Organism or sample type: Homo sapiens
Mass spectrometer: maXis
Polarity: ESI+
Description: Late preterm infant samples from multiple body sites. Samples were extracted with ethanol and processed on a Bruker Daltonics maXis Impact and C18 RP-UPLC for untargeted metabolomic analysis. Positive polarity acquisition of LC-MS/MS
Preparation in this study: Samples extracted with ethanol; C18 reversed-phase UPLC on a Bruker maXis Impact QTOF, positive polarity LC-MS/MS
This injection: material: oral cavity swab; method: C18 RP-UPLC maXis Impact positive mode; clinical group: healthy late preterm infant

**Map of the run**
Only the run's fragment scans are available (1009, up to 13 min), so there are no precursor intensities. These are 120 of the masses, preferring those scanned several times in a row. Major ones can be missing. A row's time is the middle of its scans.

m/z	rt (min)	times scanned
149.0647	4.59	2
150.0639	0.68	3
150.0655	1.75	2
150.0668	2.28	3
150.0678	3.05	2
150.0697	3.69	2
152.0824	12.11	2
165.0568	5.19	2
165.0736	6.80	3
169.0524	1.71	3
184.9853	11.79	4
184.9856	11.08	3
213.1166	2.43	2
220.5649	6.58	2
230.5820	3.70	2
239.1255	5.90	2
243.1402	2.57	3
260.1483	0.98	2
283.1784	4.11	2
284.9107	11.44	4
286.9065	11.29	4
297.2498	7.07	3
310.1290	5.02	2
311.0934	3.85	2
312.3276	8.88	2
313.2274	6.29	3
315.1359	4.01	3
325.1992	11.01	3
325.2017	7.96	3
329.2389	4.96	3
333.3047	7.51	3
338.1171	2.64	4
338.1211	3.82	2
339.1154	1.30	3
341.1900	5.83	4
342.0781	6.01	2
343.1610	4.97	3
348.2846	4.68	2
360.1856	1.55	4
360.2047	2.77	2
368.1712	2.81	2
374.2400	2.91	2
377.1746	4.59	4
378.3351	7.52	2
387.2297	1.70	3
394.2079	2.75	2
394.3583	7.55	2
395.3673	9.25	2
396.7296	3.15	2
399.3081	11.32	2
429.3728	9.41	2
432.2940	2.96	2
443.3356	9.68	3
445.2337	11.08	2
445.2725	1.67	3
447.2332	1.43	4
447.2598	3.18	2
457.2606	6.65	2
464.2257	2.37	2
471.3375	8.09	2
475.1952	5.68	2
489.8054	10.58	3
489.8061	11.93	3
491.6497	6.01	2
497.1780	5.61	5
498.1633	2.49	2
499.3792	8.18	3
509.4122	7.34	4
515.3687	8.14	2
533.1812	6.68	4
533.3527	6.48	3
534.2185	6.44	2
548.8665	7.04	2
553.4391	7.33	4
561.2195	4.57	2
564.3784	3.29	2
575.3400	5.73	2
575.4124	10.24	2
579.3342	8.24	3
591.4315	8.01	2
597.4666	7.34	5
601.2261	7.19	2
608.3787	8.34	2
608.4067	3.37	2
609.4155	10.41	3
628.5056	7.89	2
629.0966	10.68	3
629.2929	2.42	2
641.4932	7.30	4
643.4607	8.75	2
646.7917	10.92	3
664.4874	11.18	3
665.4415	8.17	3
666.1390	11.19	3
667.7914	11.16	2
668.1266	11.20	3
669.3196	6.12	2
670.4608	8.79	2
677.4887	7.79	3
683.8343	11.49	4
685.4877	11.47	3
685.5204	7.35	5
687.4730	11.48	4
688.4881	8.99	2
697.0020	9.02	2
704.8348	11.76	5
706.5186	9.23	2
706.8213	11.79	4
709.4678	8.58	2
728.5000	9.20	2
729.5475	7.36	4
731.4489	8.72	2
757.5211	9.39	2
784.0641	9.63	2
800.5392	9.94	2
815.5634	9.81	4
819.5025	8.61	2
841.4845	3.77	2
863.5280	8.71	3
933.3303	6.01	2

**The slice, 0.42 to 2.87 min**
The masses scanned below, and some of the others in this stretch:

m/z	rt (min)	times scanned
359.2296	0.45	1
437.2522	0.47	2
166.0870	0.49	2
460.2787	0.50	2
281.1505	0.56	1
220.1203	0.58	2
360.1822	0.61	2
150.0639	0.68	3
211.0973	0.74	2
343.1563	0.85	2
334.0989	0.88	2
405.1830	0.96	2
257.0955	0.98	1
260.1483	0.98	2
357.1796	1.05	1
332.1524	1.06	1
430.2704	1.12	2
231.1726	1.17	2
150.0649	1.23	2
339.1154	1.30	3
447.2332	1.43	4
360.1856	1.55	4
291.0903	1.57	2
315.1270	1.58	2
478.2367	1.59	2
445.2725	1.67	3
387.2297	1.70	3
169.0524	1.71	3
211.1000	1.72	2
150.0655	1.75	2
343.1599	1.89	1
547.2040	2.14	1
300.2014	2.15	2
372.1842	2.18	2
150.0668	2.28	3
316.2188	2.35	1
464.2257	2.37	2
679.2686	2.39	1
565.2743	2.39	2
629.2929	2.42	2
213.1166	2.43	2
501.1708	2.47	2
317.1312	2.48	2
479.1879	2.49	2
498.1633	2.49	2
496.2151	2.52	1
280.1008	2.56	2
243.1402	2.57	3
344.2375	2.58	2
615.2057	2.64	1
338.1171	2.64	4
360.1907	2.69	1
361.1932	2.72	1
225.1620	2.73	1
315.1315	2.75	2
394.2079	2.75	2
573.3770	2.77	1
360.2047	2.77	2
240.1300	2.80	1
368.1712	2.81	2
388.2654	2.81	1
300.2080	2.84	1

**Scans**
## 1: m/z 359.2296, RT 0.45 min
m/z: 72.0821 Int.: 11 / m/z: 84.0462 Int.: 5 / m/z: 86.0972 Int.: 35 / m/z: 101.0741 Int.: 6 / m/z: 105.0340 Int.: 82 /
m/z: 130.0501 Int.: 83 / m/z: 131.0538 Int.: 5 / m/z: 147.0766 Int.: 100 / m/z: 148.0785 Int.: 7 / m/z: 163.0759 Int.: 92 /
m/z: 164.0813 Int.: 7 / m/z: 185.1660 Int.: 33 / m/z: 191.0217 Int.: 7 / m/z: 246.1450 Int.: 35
C16H31N4O5+; most likely C16H30N4O5 as [M+H]+. No structure assigned. (p = 1.00). Class: Polypeptides.
Peak assignments: 72.0821 C4H10N+; 84.0462 C4H6NO+; 86.0972 C5H12N+; 105.0340 C7H5O+; 130.0501 C5H8NO3+; 147.0766 C5H11N2O3+; 163.0759 C10H11O2+; 185.1660 C10H21N2O+ loss of C6H10N2O4; 246.1450 C10H20N3O4+ loss of C6H11NO

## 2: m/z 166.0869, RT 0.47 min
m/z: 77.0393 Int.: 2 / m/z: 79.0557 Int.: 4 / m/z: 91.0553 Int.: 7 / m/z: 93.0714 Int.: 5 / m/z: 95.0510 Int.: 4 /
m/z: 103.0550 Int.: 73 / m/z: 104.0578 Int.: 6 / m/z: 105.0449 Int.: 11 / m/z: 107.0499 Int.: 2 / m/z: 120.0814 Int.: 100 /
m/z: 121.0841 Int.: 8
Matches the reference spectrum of Phenylalanine. Formula C9H11NO2, ion [M+H]+, structure NC(Cc1ccccc1)C(=O)O. (Carboxylic acids and derivatives).
Peak assignments: 79.0557 C6H7+ (*c1ccccc1); 91.0553 C7H7+ benzyl/tropylium; 93.0714 C7H9+ (*Cc1ccccc1); 95.0510 C6H7O+ loss of C3H5NO; 103.0550 C8H7+ loss of CH5NO2; 120.0814 C8H10N+ phenylalanine immonium

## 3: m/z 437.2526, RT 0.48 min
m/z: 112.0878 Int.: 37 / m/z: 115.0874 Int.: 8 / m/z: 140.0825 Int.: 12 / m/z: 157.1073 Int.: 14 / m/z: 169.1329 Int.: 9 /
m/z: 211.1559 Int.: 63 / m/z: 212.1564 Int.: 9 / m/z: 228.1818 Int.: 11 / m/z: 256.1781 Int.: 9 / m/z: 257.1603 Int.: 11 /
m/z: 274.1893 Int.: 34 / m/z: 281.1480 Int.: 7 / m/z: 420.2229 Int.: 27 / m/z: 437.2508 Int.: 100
C20H33N6O5+; most likely C20H32N6O5 as [M+H]+. No structure assigned. (p = 0.87). Class: Polypeptides.
Peak assignments: 112.0878 C5H10N3+; 115.0874 C5H11N2O+; 140.0825 C6H10N3O+; 157.1073 C6H13N4O+; 169.1329 C9H17N2O+; 211.1559 C10H19N4O+; 228.1818 C10H22N5O+; 256.1781 C11H22N5O2+ loss of C9H11NO3; 281.1480 C14H21N2O4+ loss of C6H12N4O; 420.2229 C20H30N5O5+ loss of NH3; 437.2508 C20H33N6O5+ precursor
Chance of each structure for C20H32N6O5 [M+H]+: Arg-Val-Tyr, CC(C)C(NC(=O)C(N)CCCN=C(N)N)C(=O)NC(Cc1ccc(O)cc1)C(=O)O (0.48); something else (0.52)

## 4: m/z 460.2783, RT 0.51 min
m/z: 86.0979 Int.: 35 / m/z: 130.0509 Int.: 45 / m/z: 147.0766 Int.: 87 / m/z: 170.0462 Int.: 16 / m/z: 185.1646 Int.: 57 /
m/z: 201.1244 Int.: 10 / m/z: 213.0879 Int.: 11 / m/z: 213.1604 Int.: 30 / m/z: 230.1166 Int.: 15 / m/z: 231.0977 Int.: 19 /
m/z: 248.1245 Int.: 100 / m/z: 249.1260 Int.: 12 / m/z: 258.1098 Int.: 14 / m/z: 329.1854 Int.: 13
C20H38N5O7+; most likely C20H37N5O7 as [M+H]+. No structure assigned. (p = 0.99).
Peak assignments: 86.0979 C5H12N+; 130.0509 C5H8NO3+; 147.0766 C5H11N2O3+; 185.1646 C10H21N2O+; 201.1244 C9H17N2O3+; 213.0879 C9H13N2O4+; 213.1604 C11H21N2O2+; 231.0977 C9H15N2O5+; 248.1245 C9H18N3O5+; 258.1098 C10H16N3O5+

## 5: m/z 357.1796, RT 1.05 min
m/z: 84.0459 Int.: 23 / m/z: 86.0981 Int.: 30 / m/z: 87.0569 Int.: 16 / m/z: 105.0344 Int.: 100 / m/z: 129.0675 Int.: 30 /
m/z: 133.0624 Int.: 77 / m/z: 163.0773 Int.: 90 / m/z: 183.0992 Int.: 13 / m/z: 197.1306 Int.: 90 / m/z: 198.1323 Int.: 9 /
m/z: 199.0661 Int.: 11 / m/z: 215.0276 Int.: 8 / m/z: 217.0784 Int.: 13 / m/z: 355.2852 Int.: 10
C15H25N4O6+; most likely C15H24N4O6 as [M+H]+. No structure assigned. (p = 0.96).
Peak assignments: 84.0459 C4H6NO+; 86.0981 C5H12N+; 87.0569 C3H7N2O+; 105.0344 C7H5O+; 129.0675 C5H9N2O2+; 133.0624 C4H9N2O3+; 163.0773 C10H11O2+ loss of C5H14N4O4; 183.0992 C5H15N2O5+ loss of C10H10N2O; 197.1306 C10H17N2O2+ loss of C5H8N2O4
Chance of each structure for C15H24N4O6 [M+H]+: CCC(C)C(NC(=O)C1CCC(=O)N1)C(=O)NC(CC(N)=O)C(=O)O (in silico) (0.16); CC(C)CC(NC(=O)C1CCC(=O)N1)C(=O)NC(CC(N)=O)C(=O)O (in silico) (0.04); something else (0.80)

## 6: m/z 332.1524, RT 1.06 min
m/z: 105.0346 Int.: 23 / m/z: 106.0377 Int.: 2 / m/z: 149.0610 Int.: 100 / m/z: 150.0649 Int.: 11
Best structure, with high confidence: Diethylene glycol dibenzoate, O=C(OCCOCCOC(=O)c1ccccc1)c1ccccc1 (C18H18O5, [M+NH4]+). (p = 0.97). Class: Benzene and substituted derivatives.
Peak assignments: 105.0346 C7H5O+ benzoyl; 149.0610 C9H9O2+ (*CCOC(=O)c1ccccc1)
Chance of each structure for C18H18O5 [M+NH4]+: Diethylene glycol dibenzoate, O=C(OCCOCCOC(=O)c1ccccc1)c1ccccc1 (0.97); something else (0.03)

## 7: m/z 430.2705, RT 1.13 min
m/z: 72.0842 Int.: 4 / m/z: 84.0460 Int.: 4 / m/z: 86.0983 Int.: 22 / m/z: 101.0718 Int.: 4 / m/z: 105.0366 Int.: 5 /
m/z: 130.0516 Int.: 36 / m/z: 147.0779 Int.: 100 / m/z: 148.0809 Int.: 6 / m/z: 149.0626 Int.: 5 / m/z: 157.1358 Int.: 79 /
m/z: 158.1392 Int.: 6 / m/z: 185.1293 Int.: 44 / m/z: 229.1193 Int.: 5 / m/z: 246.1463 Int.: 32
C19H36N5O6+; most likely C19H35N5O6 as [M+H]+. No structure assigned. (p = 0.99). Class: Polypeptides.
Peak assignments: 84.0460 C4H6NO+; 86.0983 C5H12N+; 101.0718 C4H9N2O+; 130.0516 C5H8NO3+; 147.0779 C5H11N2O3+; 185.1293 C9H17N2O2+; 229.1193 C10H17N2O4+; 246.1463 C10H20N3O4+ loss of C9H16N2O2
Chance of each structure for C19H35N5O6 [M+H]+: CCC(C)C(NC(=O)C(C)N)C(=O)NC(C(=O)NC(CCC(N)=O)C(=O)O)C(C)C (in silico) (0.06); CC(C)CC(NC(=O)C(C)N)C(=O)NC(C(=O)NC(CCC(N)=O)C(=O)O)C(C)C (in silico) (0.04); something else (0.90)

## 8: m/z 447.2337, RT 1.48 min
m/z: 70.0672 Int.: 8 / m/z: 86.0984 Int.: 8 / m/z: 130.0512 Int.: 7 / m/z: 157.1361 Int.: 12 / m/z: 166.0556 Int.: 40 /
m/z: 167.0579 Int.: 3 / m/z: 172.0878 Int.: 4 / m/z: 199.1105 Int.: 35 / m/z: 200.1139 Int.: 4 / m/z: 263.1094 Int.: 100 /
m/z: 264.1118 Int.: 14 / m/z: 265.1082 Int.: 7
Probably not a sample metabolite as such: magnesium adduct ion, MgC15H36N4O8Na+. (p = 0.65)

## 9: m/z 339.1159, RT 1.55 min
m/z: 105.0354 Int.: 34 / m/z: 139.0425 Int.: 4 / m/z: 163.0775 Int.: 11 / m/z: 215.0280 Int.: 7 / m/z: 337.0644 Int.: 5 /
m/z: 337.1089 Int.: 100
Tentatively Diethylene glycol dibenzoate, O=C(OCCOCCOC(=O)c1ccccc1)c1ccccc1 (C18H18O5, [M+Na]+). The selected precursor is its M+2 isotope peak. (p = 0.57)

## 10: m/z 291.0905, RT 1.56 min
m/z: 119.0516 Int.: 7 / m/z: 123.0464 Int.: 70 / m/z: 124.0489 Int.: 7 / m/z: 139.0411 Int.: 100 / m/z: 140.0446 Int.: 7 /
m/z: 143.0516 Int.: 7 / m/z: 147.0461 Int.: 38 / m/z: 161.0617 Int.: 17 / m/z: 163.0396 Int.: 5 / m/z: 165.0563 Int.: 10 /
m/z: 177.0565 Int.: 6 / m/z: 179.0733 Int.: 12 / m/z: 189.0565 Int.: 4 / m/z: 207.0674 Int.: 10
Likely epicatechin, Oc1cc(O)c2c(c1)OC(c1ccc(O)c(O)c1)C(O)C2 (C15H14O6, [M+H]+). (p = 0.82). Class: Flavonoids.
Peak assignments: 139.0411 C7H7O3+ loss of C8H8O3; 147.0461 C9H7O2+ loss of C6H8O4; 161.0617 C10H9O2+ loss of C5H6O4; 163.0396 C9H7O3+ loss of C6H8O3; 165.0563 C9H9O3+ loss of C6H6O3; 177.0565 C10H9O3+ loss of C5H6O3; 189.0565 C11H9O3+ loss of C4H6O3; 207.0674 C11H11O4+ loss of C4H4O2
Chance of each structure for C15H14O6 [M+H]+: epicatechin, Oc1cc(O)c2c(c1)OC(c1ccc(O)c(O)c1)C(O)C2 (0.82); something else (0.18)

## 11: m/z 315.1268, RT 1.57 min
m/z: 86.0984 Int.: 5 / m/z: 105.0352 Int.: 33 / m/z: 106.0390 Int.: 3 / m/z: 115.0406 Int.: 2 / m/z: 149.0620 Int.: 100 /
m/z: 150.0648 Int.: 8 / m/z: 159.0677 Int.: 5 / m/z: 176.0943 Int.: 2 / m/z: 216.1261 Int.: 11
By mass alone: 86.0984 C5H12N+. Ranked ion formulas (unconfirmed): C16H19N4OS+ 0.28. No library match.

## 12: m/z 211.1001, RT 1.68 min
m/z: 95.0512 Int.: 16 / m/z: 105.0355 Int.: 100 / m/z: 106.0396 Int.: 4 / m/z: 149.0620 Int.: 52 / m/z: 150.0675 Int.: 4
Ranked ion formulas (unconfirmed): C8H19O4S+ 0.09. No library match.

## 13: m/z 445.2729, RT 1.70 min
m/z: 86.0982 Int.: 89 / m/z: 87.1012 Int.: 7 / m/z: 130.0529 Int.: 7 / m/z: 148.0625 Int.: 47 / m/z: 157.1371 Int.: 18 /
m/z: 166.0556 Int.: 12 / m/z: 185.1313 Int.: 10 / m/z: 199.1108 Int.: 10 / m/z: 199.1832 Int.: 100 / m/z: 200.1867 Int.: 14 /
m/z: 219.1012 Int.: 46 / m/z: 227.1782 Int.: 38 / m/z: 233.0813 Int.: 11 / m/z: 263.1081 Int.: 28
By mass alone: 86.0982 C5H12N+. Possible markers: 86.0982 (leucine or isoleucine immonium). Ranked ion formulas (unconfirmed): C22H41N2O5S+ 0.08. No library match.

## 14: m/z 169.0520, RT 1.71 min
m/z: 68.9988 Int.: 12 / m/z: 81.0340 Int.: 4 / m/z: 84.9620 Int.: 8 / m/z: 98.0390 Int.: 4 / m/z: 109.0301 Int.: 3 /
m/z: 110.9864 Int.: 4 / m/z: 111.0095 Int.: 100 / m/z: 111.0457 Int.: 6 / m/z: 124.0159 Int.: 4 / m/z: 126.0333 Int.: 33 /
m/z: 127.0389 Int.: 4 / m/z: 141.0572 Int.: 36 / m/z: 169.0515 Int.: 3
Tentatively 2,6-Dimethoxyquinone, COC1=CC(=O)C=C(OC)C1=O (C8H8O4, [M+H]+). (p = 0.60). Class: Organooxygen compounds.
Peak assignments: 68.9988 C3HO2+ loss of C5H8O2; 81.0340 C5H5O+ loss of C3H4O3; 111.0095 C5H3O3+ loss of C3H6O; 111.0457 C6H7O2+ loss of C2H2O2; 169.0515 C8H9O4+ precursor
Chance of each structure for C8H8O4 [M+H]+: 2,6-Dimethoxyquinone, COC1=CC(=O)C=C(OC)C1=O (0.60); 2,5-Dimethoxy-1,4-benzoquinone, COC1=CC(=O)C(OC)=CC1=O (0.14); 4,5-dimethoxycyclohexa-3,5-diene-1,2-dione, COC1=CC(=O)C(=O)C=C1OC (0.05); 3,5-dimethoxycyclohexa-3,5-diene-1,2-dione, COC1=CC(=O)C(=O)C(OC)=C1 (0.04); something else (0.17)

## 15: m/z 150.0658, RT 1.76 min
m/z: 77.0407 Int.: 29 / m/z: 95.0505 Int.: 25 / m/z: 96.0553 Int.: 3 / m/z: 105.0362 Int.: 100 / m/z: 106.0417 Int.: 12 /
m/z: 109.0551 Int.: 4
C7H8N3O+; most likely C7H7N3O as [M+H]+. No structure assigned. Some main peaks are unassigned, so the spectrum may be mixed.

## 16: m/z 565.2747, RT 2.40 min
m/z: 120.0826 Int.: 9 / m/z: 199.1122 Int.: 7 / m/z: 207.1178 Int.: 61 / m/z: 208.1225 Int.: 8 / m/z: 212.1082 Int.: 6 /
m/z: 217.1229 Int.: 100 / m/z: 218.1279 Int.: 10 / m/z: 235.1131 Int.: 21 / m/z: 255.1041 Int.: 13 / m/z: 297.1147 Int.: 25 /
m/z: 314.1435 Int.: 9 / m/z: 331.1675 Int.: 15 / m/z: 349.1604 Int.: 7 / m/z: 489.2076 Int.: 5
Ranked ion formulas (unconfirmed): C28H41N2O10+ 0.15. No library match.

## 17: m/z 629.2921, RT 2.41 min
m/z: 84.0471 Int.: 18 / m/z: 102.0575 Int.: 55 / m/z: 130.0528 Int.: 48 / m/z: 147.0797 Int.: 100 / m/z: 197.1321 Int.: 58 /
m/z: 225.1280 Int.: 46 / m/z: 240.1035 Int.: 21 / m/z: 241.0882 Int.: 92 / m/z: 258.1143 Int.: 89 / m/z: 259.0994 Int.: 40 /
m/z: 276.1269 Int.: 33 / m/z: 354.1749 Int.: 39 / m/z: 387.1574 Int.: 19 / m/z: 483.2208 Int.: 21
Ranked ion formulas (unconfirmed): C29H45N2O13+ 0.56. If C29H45N2O13+: assigned ions: 387.1574 C13H27N2O11+, 354.1749 C14H28NO9+, 258.1143 C15H16NO3+, 241.0882 C15H13O3+, 240.1035 C15H14NO2+, 225.1280 C16H17O+, 197.1321 C15H17+, 147.0797 C10H11O+. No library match.

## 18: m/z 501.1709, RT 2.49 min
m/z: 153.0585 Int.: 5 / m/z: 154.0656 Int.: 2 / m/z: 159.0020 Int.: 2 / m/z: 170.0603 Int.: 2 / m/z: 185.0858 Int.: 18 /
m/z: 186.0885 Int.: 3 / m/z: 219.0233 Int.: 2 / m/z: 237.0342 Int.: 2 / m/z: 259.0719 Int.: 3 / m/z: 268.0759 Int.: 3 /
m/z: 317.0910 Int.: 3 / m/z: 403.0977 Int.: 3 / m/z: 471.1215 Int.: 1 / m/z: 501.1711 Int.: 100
Ranked ion formulas (unconfirmed): C21H29N2O12+ 0.14. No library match.

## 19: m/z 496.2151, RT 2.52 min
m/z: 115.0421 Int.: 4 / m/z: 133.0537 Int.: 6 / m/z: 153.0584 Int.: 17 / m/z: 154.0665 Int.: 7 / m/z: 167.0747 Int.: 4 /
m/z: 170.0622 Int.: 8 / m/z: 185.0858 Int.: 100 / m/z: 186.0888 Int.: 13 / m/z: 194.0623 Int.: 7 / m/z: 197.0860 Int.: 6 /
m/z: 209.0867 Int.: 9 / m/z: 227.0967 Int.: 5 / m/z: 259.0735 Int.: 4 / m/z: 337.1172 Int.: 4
Ranked ion formulas (unconfirmed): C28H34NO5S+ 0.21. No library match.

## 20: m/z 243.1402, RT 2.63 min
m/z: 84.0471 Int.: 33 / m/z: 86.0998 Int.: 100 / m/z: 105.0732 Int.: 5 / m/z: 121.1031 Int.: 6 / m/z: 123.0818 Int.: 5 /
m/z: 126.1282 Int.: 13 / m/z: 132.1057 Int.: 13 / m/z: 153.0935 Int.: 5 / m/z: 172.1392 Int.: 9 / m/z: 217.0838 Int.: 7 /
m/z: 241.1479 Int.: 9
By mass alone: 126.1282 C8H16N+, 121.1031 C9H13+. Formula: undetermined. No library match.

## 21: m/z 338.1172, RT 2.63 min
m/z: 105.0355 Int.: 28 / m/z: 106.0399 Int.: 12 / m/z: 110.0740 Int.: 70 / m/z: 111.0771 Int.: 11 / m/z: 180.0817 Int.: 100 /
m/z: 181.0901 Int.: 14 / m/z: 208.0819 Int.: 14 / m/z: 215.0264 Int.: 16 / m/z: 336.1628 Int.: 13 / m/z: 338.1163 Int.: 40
Ranked ion formulas (unconfirmed): C15H20N3O4S+ 0.55. If right, neutral C15H19N3O4S, [M+H]+. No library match.

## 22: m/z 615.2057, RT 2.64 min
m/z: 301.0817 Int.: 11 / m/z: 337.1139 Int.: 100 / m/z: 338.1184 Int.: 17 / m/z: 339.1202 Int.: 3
Ranked ion formulas (unconfirmed): C29H36NaO13+ 0.13. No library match.

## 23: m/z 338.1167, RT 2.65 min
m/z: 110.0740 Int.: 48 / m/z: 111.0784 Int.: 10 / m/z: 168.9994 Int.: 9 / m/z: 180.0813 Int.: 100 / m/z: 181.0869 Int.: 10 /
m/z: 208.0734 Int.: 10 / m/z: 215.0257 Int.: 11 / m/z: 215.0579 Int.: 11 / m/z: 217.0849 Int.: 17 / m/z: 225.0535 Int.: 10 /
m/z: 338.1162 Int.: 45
Ranked ion formulas (unconfirmed): C15H20N3O4S+ 0.46. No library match.

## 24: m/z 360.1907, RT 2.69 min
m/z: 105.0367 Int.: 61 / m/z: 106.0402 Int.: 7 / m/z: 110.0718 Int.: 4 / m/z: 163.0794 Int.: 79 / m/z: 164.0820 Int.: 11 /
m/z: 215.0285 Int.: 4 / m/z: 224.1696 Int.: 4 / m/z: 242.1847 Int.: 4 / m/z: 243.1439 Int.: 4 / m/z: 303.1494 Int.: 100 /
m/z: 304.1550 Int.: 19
Tentative composition C19H26N3O4+. A better scan would help confirm this. Some main peaks are unassigned, so the spectrum may be mixed.

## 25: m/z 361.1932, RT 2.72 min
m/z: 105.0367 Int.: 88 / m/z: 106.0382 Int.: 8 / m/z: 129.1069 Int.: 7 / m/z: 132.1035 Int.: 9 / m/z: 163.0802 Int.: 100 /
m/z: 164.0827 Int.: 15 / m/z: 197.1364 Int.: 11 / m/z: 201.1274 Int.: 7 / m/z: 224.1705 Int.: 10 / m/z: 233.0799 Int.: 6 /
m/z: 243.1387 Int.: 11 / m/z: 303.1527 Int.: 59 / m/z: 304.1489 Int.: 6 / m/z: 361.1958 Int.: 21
Ranked ion formulas (unconfirmed): C20H26FN2O3+ 0.09. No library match.

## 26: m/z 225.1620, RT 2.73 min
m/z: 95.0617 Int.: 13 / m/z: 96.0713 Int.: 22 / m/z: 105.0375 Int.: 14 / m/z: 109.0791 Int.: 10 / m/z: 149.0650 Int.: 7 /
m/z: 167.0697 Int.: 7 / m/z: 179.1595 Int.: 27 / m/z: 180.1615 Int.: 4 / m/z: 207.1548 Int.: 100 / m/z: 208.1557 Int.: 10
Tentative composition C12H21N2O2+. A better scan would help confirm this.

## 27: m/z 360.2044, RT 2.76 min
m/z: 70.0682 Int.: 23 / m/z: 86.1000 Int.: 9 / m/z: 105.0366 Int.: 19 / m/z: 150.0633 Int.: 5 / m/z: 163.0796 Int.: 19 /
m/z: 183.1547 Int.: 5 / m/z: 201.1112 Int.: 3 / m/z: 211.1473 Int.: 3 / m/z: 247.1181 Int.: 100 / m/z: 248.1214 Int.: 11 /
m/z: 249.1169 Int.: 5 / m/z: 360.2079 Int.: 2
Tentative composition C17H30NO7+. A better scan would help confirm this. (p = 0.82).
Peak assignments: 247.1181 C11H19O6+ loss of C6H11NO

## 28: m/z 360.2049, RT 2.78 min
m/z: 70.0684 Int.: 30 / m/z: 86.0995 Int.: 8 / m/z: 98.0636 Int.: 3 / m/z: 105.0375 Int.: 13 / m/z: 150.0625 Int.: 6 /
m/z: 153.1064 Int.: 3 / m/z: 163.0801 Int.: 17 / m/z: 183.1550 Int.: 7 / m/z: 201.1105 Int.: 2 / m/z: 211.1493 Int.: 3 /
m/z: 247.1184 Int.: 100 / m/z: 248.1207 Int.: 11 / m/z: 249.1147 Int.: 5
Tentative composition C17H30NO7+. A better scan would help confirm this. (p = 0.76).
Peak assignments: 247.1184 C11H19O6+ loss of C6H11NO; 249.1147 C14H17O4+

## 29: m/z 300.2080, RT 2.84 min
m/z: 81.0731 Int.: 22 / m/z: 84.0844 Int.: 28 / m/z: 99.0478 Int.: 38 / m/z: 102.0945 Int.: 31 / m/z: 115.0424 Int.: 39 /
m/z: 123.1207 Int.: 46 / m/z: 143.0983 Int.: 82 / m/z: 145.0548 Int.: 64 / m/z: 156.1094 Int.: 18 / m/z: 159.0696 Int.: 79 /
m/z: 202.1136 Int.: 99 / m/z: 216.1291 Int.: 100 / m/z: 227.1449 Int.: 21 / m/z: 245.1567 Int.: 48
Ranked ion formulas (unconfirmed): C16H31NO2P+ 0.32. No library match.

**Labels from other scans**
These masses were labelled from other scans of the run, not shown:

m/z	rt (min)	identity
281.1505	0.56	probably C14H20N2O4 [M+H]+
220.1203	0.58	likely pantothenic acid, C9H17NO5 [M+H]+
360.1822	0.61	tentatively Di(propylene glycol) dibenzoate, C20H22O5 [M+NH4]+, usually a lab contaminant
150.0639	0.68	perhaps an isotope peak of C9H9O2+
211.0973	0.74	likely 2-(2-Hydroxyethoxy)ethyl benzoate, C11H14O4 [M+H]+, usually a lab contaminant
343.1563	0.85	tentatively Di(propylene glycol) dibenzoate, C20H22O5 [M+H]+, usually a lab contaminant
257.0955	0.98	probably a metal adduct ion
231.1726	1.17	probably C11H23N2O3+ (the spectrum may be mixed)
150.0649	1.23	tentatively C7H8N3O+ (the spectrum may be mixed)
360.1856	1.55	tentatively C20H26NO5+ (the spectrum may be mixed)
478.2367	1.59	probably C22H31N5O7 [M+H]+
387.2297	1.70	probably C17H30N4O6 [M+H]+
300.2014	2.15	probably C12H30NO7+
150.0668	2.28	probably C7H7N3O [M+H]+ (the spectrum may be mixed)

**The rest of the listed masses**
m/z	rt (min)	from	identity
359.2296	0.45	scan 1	probably C16H30N4O5 [M+H]+
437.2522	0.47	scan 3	probably C20H32N6O5 [M+H]+
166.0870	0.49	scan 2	putatively Phenylalanine, C9H11NO2 [M+H]+
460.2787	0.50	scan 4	probably C20H37N5O7 [M+H]+
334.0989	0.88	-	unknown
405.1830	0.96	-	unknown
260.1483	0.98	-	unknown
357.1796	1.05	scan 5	probably C15H24N4O6 [M+H]+
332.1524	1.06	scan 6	Diethylene glycol dibenzoate, C18H18O5 [M+NH4]+, usually a lab contaminant
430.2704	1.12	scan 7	probably C19H35N5O6 [M+H]+
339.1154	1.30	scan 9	perhaps an isotope peak of C18H18NaO5+
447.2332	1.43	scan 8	probably a magnesium adduct ion
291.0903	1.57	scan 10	likely epicatechin, C15H14O6 [M+H]+
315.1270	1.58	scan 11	unknown
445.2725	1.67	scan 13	unknown
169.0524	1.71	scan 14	tentatively 2,6-Dimethoxyquinone, C8H8O4 [M+H]+
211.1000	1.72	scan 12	unknown
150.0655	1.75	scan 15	probably C7H7N3O [M+H]+ (the spectrum may be mixed)
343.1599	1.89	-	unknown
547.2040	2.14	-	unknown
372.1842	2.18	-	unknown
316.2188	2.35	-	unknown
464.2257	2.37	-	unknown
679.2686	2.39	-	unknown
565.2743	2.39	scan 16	unknown
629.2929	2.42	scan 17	unknown
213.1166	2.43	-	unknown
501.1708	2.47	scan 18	unknown
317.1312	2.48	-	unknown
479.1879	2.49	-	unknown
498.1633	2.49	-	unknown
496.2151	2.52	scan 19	unknown
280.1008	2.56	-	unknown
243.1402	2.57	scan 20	unknown
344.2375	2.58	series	likely a PEG-type polymer or detergent, one of a series with steps of C2H4O
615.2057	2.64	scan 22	unknown
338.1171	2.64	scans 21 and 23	unknown
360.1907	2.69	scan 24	tentatively C19H26N3O4+ (the spectrum may be mixed)
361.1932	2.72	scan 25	unknown
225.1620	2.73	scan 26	tentatively C12H21N2O2+
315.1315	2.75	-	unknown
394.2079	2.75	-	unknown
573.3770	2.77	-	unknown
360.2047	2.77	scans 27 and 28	tentatively C17H30NO7+
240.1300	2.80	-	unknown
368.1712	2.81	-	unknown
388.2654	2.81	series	likely a PEG-type polymer or detergent, one of a series with steps of C2H4O
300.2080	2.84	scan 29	unknown